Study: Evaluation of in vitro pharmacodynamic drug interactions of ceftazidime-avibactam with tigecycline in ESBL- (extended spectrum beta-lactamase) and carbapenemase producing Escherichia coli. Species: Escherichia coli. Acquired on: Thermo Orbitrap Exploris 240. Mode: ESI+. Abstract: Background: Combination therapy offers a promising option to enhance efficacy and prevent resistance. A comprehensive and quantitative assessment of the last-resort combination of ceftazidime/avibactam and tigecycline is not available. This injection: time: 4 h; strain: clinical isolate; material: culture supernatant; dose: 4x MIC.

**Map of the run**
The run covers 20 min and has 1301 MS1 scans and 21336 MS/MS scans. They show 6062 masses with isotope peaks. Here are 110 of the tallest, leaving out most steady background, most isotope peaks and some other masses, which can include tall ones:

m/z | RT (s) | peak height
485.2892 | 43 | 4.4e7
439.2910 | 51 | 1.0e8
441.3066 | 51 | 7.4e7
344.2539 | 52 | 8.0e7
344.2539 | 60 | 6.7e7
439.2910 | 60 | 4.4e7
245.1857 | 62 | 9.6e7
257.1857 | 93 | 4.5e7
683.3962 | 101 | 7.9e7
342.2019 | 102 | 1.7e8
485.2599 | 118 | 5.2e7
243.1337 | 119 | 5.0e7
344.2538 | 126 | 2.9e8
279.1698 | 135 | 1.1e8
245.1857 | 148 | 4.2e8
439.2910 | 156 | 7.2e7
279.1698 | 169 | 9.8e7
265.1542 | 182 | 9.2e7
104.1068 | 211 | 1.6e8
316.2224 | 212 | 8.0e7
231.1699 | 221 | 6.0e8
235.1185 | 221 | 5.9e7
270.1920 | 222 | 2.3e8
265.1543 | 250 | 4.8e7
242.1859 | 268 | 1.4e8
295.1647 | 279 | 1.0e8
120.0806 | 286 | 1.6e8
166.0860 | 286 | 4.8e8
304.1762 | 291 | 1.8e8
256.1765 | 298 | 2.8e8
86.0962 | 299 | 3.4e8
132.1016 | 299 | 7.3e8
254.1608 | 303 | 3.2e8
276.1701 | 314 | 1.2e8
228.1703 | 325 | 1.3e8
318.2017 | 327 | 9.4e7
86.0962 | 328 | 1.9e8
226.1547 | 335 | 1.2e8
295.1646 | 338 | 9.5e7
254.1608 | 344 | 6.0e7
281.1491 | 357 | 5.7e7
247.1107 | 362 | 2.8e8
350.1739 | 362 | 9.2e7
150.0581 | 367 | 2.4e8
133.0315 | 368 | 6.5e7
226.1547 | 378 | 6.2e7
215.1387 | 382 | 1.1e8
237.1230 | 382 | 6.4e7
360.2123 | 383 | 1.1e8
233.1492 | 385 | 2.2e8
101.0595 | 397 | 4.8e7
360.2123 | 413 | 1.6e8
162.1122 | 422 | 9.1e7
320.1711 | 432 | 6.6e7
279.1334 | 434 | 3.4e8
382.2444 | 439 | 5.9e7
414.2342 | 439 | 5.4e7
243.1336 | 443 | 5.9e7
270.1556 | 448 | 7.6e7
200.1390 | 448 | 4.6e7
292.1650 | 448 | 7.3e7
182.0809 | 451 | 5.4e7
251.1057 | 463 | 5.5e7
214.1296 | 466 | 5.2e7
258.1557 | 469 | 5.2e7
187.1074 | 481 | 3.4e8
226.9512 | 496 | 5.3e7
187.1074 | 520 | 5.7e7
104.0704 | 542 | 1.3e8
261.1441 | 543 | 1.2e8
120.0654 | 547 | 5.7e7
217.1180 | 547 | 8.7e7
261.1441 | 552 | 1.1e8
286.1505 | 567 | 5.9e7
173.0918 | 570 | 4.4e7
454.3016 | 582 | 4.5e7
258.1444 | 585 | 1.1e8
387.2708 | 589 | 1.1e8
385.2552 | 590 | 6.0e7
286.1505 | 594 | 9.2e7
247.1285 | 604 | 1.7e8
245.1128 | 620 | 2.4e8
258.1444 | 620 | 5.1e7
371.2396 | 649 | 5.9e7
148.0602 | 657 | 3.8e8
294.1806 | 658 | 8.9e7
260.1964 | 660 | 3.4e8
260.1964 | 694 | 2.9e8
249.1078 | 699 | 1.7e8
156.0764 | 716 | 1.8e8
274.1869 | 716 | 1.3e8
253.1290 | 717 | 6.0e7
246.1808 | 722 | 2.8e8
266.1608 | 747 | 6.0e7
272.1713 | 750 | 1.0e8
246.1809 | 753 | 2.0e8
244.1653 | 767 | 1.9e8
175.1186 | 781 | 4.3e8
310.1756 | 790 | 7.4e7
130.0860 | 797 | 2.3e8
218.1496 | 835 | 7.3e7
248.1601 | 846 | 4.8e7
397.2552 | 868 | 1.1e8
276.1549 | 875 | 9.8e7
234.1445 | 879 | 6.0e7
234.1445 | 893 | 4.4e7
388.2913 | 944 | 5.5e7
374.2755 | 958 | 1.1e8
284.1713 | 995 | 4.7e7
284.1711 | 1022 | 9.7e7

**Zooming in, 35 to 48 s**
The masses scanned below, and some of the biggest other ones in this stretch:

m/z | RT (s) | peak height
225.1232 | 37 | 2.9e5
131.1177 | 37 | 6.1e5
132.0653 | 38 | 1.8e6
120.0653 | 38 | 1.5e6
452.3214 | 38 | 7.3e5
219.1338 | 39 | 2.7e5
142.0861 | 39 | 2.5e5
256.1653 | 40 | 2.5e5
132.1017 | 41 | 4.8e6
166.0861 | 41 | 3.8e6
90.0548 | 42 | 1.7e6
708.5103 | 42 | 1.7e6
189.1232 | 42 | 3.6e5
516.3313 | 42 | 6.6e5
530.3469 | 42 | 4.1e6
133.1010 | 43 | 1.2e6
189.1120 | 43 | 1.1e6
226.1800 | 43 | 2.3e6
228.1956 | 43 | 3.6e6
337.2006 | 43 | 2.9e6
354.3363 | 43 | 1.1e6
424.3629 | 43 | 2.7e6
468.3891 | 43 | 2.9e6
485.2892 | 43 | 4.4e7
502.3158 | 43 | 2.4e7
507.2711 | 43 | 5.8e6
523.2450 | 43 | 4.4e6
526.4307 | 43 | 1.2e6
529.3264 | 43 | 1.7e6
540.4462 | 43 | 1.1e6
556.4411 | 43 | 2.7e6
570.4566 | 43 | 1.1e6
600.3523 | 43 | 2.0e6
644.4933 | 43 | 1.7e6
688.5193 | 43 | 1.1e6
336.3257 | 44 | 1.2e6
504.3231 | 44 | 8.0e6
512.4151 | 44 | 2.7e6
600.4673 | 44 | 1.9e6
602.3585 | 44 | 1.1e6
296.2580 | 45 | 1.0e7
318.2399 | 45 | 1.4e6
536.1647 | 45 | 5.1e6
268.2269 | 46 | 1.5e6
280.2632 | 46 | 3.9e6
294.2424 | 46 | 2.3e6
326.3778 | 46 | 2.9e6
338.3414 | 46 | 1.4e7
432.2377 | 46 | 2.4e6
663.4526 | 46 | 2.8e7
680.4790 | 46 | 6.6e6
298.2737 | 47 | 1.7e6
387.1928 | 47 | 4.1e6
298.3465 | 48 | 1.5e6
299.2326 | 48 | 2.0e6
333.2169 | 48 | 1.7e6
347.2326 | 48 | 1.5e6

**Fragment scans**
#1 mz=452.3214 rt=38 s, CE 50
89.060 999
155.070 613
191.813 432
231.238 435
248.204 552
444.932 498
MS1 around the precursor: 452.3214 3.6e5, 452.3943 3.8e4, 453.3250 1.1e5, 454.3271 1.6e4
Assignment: Composition C22H46NO8+; not identified further. A better scan would help confirm this. Some main peaks are unassigned, so the spectrum may be mixed.

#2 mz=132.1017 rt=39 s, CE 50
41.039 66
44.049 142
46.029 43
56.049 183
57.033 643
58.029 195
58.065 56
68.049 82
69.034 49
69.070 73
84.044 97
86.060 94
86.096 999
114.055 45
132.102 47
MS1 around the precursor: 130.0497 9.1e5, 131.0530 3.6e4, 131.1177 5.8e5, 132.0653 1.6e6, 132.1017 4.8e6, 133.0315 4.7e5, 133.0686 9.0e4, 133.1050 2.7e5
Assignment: Likely Leucine, CC(C)CC(N)C(=O)O or a close isomer (C6H13NO2, [M+H]+). Class: Carboxylic acids and derivatives.
Annotated peaks: 132.102 C6H14NO2+ precursor; 86.096 C5H12N+ (loss of CH2O2); 86.060 C4H8NO+ (loss of C2H6O); 84.044 C4H6NO+; 69.070 C5H9+ (loss of CH5NO2); 69.034 C4H5O+; 68.049 C4H6N+; 58.065 C3H8N+ (loss of C3H6O2); 58.029 C2H4NO+ (loss of C4H10O); 57.033 C3H5O+ (loss of C3H9NO); 56.049 C3H6N+ (loss of C3H8O2); 46.029 CH4NO+ (loss of C5H10O); 44.049 C2H6N+ (loss of C4H8O2); 41.039 C3H5+ (loss of C3H9NO2)

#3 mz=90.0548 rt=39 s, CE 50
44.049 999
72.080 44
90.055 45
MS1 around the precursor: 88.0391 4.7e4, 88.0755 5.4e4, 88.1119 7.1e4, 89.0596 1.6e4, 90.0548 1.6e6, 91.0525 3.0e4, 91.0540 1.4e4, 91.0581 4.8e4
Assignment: Likely formula C3H7NO2 ([M+H]+, ion C3H8NO2+).
Structure candidates for C3H7NO2 [M+H]+, most likely first: Alanine, CC(N)C(=O)O 0.34; Sarcosine, CNCC(=O)O 0.03; something else 0.63
Annotated peaks: 90.055 C3H8NO2+ precursor; 44.049 C2H6N+ (loss of CH2O2)

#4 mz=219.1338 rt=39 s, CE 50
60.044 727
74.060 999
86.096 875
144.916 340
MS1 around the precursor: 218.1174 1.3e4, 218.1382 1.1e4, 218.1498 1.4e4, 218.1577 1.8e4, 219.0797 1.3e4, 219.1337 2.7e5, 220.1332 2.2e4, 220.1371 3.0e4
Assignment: Likely formula C9H18N2O4 ([M+H]+, ion C9H19N2O4+). Class: Carboxylic acids and derivatives.
Structure candidates for C9H18N2O4 [M+H]+, most likely first: Serylleucine, CC(C)CC(NC(=O)C(N)CO)C(=O)O 0.29; something else 0.71
Annotated peaks: 86.096 C5H12N+; 74.060 C3H8NO+; 60.044 C2H6NO+

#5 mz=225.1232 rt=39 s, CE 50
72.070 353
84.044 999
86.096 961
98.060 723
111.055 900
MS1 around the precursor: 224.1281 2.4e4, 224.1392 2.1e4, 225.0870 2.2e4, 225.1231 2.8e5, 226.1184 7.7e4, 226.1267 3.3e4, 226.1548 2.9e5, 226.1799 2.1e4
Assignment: Composition C11H17N2O3+; not identified further.
Annotated peaks: 111.055 C5H7N2O+; 98.060 C5H8NO+; 86.096 C5H12N+; 84.044 C4H6NO+

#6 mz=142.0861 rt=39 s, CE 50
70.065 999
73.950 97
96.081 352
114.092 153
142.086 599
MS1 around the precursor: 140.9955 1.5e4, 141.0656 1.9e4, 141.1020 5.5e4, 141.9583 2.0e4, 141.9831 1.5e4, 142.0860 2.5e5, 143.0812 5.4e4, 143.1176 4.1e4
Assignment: Composition C7H12NO2+; not identified further.
Structure candidates for C7H11NO2 [M+H]+, most likely first: CC1OC(=O)C2CCCN12 0.14; something else 0.86
Annotated peaks: 142.086 C7H12NO2+ precursor; 114.092 C6H12NO+ (loss of CO); 96.081 C6H10N+ (loss of CH2O2); 70.065 C4H8N+ (loss of C3H4O2)

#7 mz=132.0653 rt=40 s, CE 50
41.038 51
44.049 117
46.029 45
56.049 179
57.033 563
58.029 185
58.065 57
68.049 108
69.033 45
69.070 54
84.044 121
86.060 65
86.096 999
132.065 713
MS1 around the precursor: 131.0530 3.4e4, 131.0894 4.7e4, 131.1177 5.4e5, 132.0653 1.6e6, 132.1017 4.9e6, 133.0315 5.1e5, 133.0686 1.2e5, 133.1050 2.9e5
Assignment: Composition C5H10NO3+; not identified further. Class: Carboxylic acids and derivatives. The spectrum may be mixed.
Annotated peaks: 132.065 C5H10NO3+ precursor; 86.060 C4H8NO+ (loss of CH2O2); 84.044 C4H6NO+ (loss of CH4O2); 69.033 C4H5O+ (loss of CH5NO2); 68.049 C4H6N+ (loss of CH2O2 + H2O); 58.065 C3H8N+ (loss of C2H2O3); 58.029 C2H4NO+ (loss of C3H6O2); 57.033 C3H5O+ (loss of C2H5NO2); 56.049 C3H6N+ (loss of C2H4O3); 46.029 CH4NO+ (loss of C4H6O2); 44.049 C2H6N+ (loss of C3H4O3); 41.038 C3H5+ (loss of C2H5NO3)

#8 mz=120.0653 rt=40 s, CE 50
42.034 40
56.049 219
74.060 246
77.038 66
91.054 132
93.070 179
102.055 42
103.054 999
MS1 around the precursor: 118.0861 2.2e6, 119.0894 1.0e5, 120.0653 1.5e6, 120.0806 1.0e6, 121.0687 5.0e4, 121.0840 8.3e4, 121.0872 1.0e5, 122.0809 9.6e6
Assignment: Composition C4H10NO3+; not identified further.

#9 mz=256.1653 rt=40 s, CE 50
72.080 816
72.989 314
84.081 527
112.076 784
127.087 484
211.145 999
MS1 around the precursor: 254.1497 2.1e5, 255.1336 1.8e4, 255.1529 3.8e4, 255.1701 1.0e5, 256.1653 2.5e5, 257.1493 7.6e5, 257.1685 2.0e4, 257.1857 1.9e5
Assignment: Composition C12H22N3O3+; not identified further. Class: Carboxylic acids and derivatives.
Annotated peaks: 211.145 C11H19N2O2+ (loss of CH3NO); 127.087 C6H11N2O+; 112.076 C6H10NO+; 84.081 C5H10N+; 72.080 C4H10N+

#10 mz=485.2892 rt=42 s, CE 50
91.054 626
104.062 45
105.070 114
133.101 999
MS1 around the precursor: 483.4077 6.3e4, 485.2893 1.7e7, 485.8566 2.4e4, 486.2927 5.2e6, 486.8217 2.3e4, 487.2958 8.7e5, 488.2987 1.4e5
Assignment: [M+H]+ of C29H40O6, probably CCCc1ccc(C2OC(C(O)CO)C3OC(c4ccc(CCC)cc4)OC(CCC)C3O2)cc1. Class: Benzene and substituted derivatives.
Structure candidates for C29H40O6 [M+H]+, most likely first: CCCc1ccc(C2OC(C(O)CO)C3OC(c4ccc(CCC)cc4)OC(CCC)C3O2)cc1 0.82; something else 0.18
Annotated peaks: 133.101 C10H13+; 105.070 C8H9+; 91.054 C7H7+ benzyl/tropylium

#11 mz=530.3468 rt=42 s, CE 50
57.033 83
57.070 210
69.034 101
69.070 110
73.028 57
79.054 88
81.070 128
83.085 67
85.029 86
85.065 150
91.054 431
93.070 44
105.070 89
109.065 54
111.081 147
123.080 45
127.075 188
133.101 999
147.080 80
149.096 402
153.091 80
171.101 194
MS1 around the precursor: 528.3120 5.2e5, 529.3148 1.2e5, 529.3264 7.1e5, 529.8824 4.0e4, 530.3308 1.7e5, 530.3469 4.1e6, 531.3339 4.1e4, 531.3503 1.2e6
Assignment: Composition C31H48NO6+; not identified further. Class: Benzene and substituted derivatives.
Annotated peaks: 171.101 C9H15O3+; 153.091 C9H13O2+; 149.096 C10H13O+; 147.080 C10H11O+; 133.101 C10H13+; 127.075 C7H11O2+; 123.080 C8H11O+; 111.081 C7H11O+; 109.065 C7H9O+; 105.070 C8H9+; 93.070 C7H9+; 91.054 C7H7+; 85.065 C5H9O+; 85.029 C4H5O2+; 83.085 C6H11+; 81.070 C6H9+; 79.054 C6H7+; 73.028 C3H5O2+; 69.070 C5H9+; 69.034 C4H5O+; 57.070 C4H9+; 57.033 C3H5O+

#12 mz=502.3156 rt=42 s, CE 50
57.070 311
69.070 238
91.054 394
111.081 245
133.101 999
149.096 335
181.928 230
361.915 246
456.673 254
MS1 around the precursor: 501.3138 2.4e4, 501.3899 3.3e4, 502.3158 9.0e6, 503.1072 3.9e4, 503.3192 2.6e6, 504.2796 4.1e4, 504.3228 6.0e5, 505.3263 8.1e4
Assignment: Elutes with scan 10, and together they fit one molecule, C29H40O6, as [M+H]+ there and [M+NH4]+ here. [M+NH4]+ of C29H40O6, probably CCCc1ccc(C2OC(C(O)CO)C3OC(c4ccc(CCC)cc4)OC(CCC)C3O2)cc1.
Structure candidates for C29H40O6 [M+NH4]+, most likely first: CCCc1ccc(C2OC(C(O)CO)C3OC(c4ccc(CCC)cc4)OC(CCC)C3O2)cc1 0.85; something else 0.15
Annotated peaks: 149.096 C10H13O+; 133.101 C10H13+; 111.081 C7H11O+; 91.054 C7H7+ benzyl/tropylium; 69.070 C5H9+; 57.070 C4H9+

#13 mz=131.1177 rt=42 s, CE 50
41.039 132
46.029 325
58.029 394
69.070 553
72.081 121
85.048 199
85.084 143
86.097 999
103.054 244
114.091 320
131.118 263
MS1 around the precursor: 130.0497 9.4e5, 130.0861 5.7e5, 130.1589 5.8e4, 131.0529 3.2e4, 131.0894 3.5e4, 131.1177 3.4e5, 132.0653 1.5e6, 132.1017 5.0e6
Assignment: Likely formula C6H14N2O ([M+H]+, ion C6H15N2O+). Class: Carboxylic acids and derivatives.
Structure candidates for C6H14N2O [M+H]+, most likely first: N-(5-aminopentyl)formamide, NCCCCCNC=O 0.45; something else 0.55
Annotated peaks: 131.118 C6H15N2O+ precursor; 114.091 C6H12NO+ (loss of NH3); 86.097 C5H12N+ (loss of CH3NO); 72.081 C4H10N+ (loss of C2H5NO); 69.070 C5H9+ (loss of CH6N2O); 58.029 C2H4NO+ (loss of C4H11N); 46.029 CH4NO+ (loss of C5H11N); 41.039 C3H5+ (loss of C3H10N2O)

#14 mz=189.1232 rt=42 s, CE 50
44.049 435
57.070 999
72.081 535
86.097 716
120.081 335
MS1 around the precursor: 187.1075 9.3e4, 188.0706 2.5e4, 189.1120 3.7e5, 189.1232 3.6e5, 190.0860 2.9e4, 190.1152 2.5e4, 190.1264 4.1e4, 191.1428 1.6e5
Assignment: Likely formula C8H16N2O3 ([M+H]+, ion C8H17N2O3+). Class: Carboxylic acids and derivatives. The spectrum may be mixed.
Annotated peaks: 86.097 C5H12N+; 72.081 C4H10N+; 57.070 C4H9+; 44.049 C2H6N+

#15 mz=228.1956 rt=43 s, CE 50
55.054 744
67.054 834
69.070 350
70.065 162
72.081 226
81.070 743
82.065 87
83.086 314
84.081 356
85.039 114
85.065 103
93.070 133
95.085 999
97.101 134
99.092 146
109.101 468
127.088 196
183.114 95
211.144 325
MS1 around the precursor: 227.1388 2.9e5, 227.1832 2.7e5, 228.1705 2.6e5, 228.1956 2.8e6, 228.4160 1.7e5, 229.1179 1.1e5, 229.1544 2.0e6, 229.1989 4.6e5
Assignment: Likely formula C13H25NO2 ([M+H]+, ion C13H26NO2+).
Structure candidates for C13H25NO2 [M+H]+, most likely first: 13-aminotridec-8-enoic acid, NCCCCC=CCCCCCCC(=O)O 0.29; 2-aminotridec-12-enoic acid, C=CCCCCCCCCCC(N)C(=O)O 0.04; 12-oxotridecanamide, CC(=O)CCCCCCCCCCC(N)=O 0.03; something else 0.64
Annotated peaks: 109.101 C8H13+; 97.101 C7H13+; 95.085 C7H11+; 93.070 C7H9+; 85.065 C5H9O+; 84.081 C5H10N+; 83.086 C6H11+; 82.065 C5H8N+; 81.070 C6H9+; 72.081 C4H10N+; 70.065 C4H8N+; 69.070 C5H9+; 67.054 C5H7+; 55.054 C4H7+

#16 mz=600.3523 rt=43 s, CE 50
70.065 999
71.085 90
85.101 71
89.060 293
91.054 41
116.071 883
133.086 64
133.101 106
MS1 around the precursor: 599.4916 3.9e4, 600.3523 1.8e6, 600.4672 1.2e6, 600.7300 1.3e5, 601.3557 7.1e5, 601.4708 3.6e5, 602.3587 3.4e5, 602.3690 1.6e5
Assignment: Candidate ion formulas, none certain: C34H50NO8+ 0.90. Under C34H50NO8+: fragment formulas: 133.101 C10H13+, 116.071 C5H10NO2+, 91.054 C7H7+, 85.101 C6H13+, 71.085 C5H11+, 70.065 C4H8N+. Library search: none.

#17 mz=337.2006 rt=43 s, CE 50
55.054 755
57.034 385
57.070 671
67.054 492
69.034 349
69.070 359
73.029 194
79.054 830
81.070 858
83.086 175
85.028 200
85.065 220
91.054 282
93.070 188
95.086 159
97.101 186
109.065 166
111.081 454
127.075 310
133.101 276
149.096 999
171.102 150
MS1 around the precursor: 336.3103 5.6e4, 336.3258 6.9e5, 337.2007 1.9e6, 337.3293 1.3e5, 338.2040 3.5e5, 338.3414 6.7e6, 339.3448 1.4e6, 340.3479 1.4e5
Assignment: Best ion formula, uncertain: C19H29O5+.
Annotated peaks: 171.102 C9H15O3+; 149.096 C10H13O+; 133.101 C10H13+; 127.075 C7H11O2+; 111.081 C7H11O+; 109.065 C7H9O+; 97.101 C7H13+; 95.086 C7H11+; 93.070 C7H9+; 91.054 C7H7+; 85.065 C5H9O+; 85.028 C4H5O2+; 83.086 C6H11+; 81.070 C6H9+; 79.054 C6H7+; 73.029 C3H5O2+; 69.070 C5H9+; 69.034 C4H5O+; 67.054 C5H7+; 57.070 C4H9+; 57.034 C3H5O+; 55.054 C4H7+

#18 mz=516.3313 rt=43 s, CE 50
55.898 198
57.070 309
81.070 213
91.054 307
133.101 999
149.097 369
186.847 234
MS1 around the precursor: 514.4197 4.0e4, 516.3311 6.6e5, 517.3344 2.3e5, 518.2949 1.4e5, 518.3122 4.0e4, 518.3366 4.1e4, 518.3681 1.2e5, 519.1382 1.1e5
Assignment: Best ion formula, uncertain: C30H46NO6+.
Annotated peaks: 149.097 C10H13O+; 133.101 C10H13+; 91.054 C7H7+; 81.070 C6H9+; 57.070 C4H9+

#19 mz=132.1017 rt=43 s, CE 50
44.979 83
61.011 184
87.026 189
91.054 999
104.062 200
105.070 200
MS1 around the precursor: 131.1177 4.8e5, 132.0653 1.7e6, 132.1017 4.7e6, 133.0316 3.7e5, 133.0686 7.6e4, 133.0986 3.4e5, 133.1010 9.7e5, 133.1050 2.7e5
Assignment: Composition C6H14NO2+; not identified further. Some main peaks are unassigned, so the spectrum may be mixed.

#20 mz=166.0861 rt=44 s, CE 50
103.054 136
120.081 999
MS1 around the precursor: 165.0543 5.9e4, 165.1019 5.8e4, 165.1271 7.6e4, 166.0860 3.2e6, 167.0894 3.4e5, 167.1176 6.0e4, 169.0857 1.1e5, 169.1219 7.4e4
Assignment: C9H11NO2, seen as [M+H]+; assigned to Phenylalanine, NC(Cc1ccccc1)C(=O)O. Class: Carboxylic acids and derivatives.
Structure candidates for C9H11NO2 [M+H]+, most likely first: Phenylalanine, NC(Cc1ccccc1)C(=O)O 0.95; something else 0.05
Annotated peaks: 120.081 C8H10N+ phenylalanine immonium; 103.054 C8H7+ (loss of CH5NO2)

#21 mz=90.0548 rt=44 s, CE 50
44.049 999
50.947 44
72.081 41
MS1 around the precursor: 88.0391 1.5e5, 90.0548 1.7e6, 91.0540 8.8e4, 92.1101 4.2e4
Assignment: Likely formula C3H7NO2 ([M+H]+, ion C3H8NO2+).
Structure candidates for C3H7NO2 [M+H]+, most likely first: Sarcosine, CNCC(=O)O 0.37; something else 0.63
Annotated peaks: 44.049 C2H6N+ (loss of CH2O2)

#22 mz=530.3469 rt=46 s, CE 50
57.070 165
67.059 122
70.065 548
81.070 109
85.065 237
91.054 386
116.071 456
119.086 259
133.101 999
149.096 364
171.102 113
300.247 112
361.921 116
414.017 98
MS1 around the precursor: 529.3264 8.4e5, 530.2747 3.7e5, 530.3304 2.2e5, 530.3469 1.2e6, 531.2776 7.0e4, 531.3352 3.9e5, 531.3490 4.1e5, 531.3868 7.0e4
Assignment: Composition C31H48NO6+; not identified further. Class: Benzene and substituted derivatives. A better scan would help confirm this.
Annotated peaks: 171.102 C9H15O3+; 149.096 C10H13O+; 133.101 C10H13+; 119.086 C9H11+; 91.054 C7H7+; 85.065 C5H9O+; 81.070 C6H9+; 57.070 C4H9+

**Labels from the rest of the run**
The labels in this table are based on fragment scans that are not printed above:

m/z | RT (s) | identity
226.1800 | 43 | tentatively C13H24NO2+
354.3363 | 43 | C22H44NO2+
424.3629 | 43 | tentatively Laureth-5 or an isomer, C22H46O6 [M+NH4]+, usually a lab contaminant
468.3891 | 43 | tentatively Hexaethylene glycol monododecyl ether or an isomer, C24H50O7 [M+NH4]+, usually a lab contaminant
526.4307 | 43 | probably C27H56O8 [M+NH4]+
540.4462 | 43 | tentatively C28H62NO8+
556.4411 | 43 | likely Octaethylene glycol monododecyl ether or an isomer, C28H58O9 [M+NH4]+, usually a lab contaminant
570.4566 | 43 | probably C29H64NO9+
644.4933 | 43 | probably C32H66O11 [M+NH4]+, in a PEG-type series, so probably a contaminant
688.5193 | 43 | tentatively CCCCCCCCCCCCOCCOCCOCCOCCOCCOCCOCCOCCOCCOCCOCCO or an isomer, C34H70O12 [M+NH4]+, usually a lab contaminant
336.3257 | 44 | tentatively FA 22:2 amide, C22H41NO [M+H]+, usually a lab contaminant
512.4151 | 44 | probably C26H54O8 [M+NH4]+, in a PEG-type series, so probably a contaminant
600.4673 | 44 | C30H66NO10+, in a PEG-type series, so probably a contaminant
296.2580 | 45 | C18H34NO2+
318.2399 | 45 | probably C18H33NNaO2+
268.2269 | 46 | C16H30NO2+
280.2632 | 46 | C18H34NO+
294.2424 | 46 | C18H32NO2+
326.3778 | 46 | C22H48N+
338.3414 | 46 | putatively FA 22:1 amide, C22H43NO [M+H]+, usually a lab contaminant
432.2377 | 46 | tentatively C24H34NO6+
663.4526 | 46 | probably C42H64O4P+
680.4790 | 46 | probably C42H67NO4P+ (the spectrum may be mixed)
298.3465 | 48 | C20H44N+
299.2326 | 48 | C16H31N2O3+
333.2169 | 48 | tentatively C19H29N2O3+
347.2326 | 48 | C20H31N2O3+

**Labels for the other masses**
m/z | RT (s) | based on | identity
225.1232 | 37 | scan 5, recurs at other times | C11H17N2O3+ (perhaps background, or a peak's tail)
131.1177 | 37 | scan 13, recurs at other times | probably C6H14N2O [M+H]+ (perhaps background, or a peak's tail)
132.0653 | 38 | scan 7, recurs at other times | C5H10NO3+ (the spectrum may be mixed) (perhaps background, or a peak's tail)
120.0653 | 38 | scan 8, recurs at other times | probably C4H10NO3+ (perhaps background, or a peak's tail)
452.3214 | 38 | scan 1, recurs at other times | probably C22H46NO8+ (the spectrum may be mixed) (perhaps background, or a peak's tail)
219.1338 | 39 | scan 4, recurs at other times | probably C9H18N2O4 [M+H]+ (perhaps background, or a peak's tail)
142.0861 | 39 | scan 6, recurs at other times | C7H12NO2+ (perhaps background, or a peak's tail)
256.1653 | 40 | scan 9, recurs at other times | C12H22N3O3+ (perhaps background, or a peak's tail)
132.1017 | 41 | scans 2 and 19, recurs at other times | likely Leucine or an isomer, C6H13NO2 [M+H]+ (perhaps background, or a peak's tail)
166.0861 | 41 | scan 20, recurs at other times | Phenylalanine, C9H11NO2 [M+H]+ (perhaps background, or a peak's tail)
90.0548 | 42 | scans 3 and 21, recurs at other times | probably C3H7NO2 [M+H]+ (perhaps background, or a peak's tail)
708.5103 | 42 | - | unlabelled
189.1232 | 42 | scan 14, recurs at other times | probably C8H16N2O3 [M+H]+ (the spectrum may be mixed) (perhaps background, or a peak's tail)
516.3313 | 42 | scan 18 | tentatively C30H46NO6+
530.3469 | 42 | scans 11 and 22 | C31H48NO6+
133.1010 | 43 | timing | probably an in-source fragment of the molecule that gives 485.2892 (C29H40O6)
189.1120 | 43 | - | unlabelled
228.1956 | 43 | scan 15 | probably C13H25NO2 [M+H]+
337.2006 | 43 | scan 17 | tentatively C19H29O5+
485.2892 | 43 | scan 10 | likely CCCc1ccc(C2OC(C(O)CO)C3OC(c4ccc(CCC)cc4)OC(CCC)C3O2)cc1, C29H40O6 [M+H]+
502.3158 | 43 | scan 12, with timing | probably [M+NH4]+ of the molecule that gives 485.2892 (C29H40O6)
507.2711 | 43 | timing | probably [M+Na]+ of the molecule that gives 485.2892 (C29H40O6)
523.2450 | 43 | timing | probably [M+K]+ of the molecule that gives 485.2892 (C29H40O6)
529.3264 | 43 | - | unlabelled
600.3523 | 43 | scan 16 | unlabelled
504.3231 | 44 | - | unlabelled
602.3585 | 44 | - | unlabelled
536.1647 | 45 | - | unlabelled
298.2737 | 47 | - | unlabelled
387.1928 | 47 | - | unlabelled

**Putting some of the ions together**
- At 43 s, 5 masses probably come from one molecule, likely CCCc1ccc(C2OC(C(O)CO)C3OC(c4ccc(CCC)cc4)OC(CCC)C3O2)cc1 (C29H40O6): 485.2892 [M+H]+, 507.2711 [M+Na]+, 502.3158 [M+NH4]+, 523.2450 [M+K]+ and 133.1010 fragment.